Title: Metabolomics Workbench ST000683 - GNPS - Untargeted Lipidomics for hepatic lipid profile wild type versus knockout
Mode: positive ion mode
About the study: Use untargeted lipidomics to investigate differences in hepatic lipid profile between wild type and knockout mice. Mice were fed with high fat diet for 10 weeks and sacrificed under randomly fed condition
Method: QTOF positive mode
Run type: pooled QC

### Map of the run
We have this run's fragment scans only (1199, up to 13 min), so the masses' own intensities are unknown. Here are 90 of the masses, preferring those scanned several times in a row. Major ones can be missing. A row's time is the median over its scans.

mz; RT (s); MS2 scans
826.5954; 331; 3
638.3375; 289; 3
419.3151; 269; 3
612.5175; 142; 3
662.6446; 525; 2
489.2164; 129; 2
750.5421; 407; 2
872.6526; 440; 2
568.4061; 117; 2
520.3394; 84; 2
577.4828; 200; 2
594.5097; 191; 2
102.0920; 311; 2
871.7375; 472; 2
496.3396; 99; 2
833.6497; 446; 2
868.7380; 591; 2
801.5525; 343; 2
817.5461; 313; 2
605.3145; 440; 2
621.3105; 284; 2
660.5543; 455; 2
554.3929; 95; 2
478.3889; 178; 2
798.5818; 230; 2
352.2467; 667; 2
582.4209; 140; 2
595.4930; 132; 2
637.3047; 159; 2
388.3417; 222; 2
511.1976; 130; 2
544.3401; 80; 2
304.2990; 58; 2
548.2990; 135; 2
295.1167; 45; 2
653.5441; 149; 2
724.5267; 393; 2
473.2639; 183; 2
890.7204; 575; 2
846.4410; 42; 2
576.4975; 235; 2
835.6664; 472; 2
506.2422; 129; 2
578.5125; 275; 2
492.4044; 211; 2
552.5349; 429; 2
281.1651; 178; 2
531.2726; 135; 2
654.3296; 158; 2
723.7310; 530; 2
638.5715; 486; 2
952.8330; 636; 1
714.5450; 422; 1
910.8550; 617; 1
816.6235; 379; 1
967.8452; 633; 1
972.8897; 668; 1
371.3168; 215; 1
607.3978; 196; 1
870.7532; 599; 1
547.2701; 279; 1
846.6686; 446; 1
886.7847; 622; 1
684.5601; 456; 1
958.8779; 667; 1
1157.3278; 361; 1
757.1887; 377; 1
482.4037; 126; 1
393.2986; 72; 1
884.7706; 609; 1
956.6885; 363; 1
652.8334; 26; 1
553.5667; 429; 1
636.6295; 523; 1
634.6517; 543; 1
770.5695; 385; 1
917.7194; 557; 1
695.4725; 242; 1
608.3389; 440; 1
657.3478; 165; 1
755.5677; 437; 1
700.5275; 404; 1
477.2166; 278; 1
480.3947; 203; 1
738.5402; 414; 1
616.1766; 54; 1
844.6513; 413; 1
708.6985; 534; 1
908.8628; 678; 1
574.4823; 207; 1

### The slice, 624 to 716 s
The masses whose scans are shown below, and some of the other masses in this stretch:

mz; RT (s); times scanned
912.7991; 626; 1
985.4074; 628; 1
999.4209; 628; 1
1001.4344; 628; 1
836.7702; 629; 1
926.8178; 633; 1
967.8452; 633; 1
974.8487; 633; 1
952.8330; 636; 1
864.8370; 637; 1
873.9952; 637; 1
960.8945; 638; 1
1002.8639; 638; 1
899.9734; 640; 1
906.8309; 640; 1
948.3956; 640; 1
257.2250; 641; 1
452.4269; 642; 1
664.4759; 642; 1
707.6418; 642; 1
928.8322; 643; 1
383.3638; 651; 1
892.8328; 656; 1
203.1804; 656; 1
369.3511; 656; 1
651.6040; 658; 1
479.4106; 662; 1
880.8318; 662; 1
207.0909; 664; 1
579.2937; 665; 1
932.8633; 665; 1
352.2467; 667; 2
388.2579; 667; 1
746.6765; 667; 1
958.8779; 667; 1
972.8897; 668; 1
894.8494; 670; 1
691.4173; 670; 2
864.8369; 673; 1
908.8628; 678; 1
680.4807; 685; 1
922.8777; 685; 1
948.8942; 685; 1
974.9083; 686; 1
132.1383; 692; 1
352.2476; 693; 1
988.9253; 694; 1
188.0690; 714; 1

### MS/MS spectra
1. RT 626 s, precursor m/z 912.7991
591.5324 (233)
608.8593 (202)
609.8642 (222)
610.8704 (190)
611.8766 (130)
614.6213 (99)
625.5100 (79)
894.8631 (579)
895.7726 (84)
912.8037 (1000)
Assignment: Tentative composition C58H106NO6+. Some main peaks are unassigned, so the spectrum may be mixed.

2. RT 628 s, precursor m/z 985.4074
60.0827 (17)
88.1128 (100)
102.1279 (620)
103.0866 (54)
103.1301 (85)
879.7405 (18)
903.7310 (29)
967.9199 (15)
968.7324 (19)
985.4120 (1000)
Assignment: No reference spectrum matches. No formula scored well. By mass alone: 103.0866 C4H11N2O+, 102.1279 C6H16N+, 88.1128 C5H14N+.

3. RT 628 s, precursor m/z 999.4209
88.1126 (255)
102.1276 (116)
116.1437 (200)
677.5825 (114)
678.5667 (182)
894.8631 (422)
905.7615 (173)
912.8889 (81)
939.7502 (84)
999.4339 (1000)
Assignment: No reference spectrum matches. No formula scored well. By mass alone: 116.1437 C7H18N+, 102.1276 C6H16N+, 88.1126 C5H14N+.

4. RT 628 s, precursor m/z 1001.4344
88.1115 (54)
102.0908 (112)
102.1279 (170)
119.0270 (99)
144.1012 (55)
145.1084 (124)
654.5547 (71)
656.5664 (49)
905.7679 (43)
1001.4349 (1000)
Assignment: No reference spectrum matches. No formula scored well. By mass alone: 102.1279 C6H16N+, 88.1115 C5H14N+.

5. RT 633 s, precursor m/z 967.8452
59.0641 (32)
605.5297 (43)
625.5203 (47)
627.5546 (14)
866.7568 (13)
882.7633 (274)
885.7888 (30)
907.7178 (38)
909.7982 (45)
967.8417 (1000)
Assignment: Tentative composition C61H111N2O6+. Another ion of the same compound would help confirm this. Confidence 0.73.
Annotated peaks:
  m/z 605.5297 C42H69O2+
  m/z 625.5203 C41H69O4+
  m/z 627.5546 C38H75O6+
  m/z 866.7568 C56H100NO5+ loss of C5H11NO
  m/z 882.7633 C57H102O6+•
  m/z 885.7888 C57H105O6+ loss of C4H6N2
  m/z 909.7982 C58H105N2O5+ loss of C3H6O
  m/z 967.8417 C61H111N2O6+ precursor

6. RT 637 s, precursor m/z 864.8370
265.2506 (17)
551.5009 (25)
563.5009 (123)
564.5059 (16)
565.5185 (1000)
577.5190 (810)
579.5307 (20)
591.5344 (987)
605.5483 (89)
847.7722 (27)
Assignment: Tentative composition C55H110NO5+.

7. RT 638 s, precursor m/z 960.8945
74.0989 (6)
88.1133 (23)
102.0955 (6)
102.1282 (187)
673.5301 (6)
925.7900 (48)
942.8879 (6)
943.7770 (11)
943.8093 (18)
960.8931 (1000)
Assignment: Tentative composition C61H118NO6+. The call may need more than this one scan. Confidence 0.70.

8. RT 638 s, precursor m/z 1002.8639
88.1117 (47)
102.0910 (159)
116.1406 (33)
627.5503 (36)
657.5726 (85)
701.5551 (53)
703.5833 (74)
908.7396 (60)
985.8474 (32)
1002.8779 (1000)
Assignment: Tentative composition C60H117NNaO8+. Another ion of the same compound would help confirm this. Confidence 0.58.
Annotated peaks:
  m/z 88.1117 C5H14N+
  m/z 102.0910 C5H12NO+
  m/z 703.5833 C42H80NaO6+
  m/z 1002.8779 C60H117NNaO8+ precursor

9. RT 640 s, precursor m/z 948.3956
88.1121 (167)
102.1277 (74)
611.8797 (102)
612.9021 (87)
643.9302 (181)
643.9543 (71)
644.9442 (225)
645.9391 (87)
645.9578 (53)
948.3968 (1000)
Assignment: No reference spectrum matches. No formula scored well. By mass alone: 102.1277 C6H16N+, 88.1121 C5H14N+.

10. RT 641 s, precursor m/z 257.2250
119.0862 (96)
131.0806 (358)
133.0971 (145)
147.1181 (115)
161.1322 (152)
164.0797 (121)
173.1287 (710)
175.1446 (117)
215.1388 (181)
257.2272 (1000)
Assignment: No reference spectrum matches. No formula scored well. By mass alone: 161.1322 C12H17+.

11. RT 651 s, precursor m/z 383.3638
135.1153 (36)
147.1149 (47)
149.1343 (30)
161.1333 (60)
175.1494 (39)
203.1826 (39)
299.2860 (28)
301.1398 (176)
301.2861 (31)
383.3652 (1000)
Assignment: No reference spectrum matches. No formula scored well. By mass alone: 161.1333 C12H17+.

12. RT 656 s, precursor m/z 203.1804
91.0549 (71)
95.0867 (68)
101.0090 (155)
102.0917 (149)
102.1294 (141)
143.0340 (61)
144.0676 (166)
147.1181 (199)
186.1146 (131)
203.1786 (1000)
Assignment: Tentative composition C15H23+. The call may need more than this one scan.

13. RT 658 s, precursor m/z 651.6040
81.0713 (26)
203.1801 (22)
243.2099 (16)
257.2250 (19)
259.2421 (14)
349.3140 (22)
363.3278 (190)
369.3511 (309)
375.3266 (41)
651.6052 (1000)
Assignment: A weak lead: CE 18:1, C45H78O2, [M+H]+. Confidence 0.59.
Annotated peaks:
  m/z 203.1801 C15H23+
  m/z 243.2099 C18H27+
  m/z 257.2250 C19H29+
  m/z 259.2421 C19H31+
  m/z 369.3511 C27H45+
  m/z 375.3266 C25H43O2+
  m/z 651.6052 C45H79O2+ precursor

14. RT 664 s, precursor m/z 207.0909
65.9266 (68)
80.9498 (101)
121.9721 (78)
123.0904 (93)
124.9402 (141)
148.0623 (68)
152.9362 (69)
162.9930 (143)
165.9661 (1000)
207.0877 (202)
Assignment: Probably not a sample metabolite as such: calcium adduct ion, CaC8H18NONa+. Confidence 0.67.

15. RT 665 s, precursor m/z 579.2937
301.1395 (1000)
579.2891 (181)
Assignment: Tentative composition C32H44NaO8+. This scan alone may not settle the call. Confidence 0.82.
Annotated peaks:
  m/z 301.1395 C16H22NaO4+
  m/z 579.2891 C32H44NaO8+ precursor

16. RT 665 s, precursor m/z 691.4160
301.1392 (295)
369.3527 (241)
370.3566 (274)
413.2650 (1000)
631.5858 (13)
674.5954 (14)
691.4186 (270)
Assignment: Tentative composition C40H60NaO8+. Confidence 0.68.
Annotated peaks:
  m/z 301.1392 C16H22NaO4+
  m/z 369.3527 C27H45+
  m/z 413.2650 C24H38NaO4+
  m/z 691.4186 C40H60NaO8+ precursor

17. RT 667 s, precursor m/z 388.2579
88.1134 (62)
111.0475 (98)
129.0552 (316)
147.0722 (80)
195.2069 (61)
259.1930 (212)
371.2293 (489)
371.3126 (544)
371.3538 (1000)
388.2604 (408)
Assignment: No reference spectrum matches. No formula scored well. By mass alone: 129.0552 C6H9O3+.

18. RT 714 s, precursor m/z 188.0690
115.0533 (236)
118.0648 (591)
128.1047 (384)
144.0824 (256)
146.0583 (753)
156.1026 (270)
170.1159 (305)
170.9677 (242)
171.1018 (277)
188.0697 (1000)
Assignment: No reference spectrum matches. No formula scored well. Losses from the precursor: C2H2O to 146.0583. By mass alone: 118.0648 C8H8N+, 115.0533 C9H7+.

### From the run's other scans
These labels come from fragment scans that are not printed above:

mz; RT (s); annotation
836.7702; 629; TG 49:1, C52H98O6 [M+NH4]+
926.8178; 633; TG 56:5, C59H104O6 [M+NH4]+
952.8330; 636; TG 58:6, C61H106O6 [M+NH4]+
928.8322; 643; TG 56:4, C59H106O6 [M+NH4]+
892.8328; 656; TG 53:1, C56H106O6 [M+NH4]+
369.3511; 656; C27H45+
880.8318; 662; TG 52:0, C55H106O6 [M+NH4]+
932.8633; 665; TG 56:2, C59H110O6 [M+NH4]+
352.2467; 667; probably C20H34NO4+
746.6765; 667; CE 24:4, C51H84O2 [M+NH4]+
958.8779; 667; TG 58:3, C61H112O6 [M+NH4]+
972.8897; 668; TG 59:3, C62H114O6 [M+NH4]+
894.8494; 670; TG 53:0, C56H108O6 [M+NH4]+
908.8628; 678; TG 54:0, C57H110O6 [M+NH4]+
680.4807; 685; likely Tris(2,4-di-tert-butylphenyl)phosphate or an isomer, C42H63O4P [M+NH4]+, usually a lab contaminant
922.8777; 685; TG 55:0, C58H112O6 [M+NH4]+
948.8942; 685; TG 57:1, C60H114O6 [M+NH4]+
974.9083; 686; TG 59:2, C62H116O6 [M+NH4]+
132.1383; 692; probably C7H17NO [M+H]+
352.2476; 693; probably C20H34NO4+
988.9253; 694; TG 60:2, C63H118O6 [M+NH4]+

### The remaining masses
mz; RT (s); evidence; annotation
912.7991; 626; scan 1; tentatively C58H106NO6+ (the spectrum may be mixed)
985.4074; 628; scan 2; no label
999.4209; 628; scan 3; no label
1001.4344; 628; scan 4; no label
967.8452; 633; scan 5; tentatively C61H111N2O6+
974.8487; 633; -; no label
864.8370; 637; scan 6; tentatively C55H110NO5+
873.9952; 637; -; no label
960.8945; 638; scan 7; tentatively C61H118NO6+
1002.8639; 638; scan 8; tentatively C60H117NNaO8+
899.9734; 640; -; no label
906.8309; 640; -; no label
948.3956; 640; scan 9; no label
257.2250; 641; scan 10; no label
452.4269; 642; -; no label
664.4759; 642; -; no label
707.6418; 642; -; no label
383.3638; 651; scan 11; no label
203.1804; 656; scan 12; tentatively C15H23+
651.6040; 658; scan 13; tentatively CE 18:1, C45H78O2 [M+H]+
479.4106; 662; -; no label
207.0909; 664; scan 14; probably a calcium adduct ion
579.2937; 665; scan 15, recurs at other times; tentatively C32H44NaO8+ (perhaps background, or a peak's tail)
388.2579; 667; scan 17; no label
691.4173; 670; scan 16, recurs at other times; tentatively C40H60NaO8+ (perhaps background, or a peak's tail)
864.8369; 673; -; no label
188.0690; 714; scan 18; no label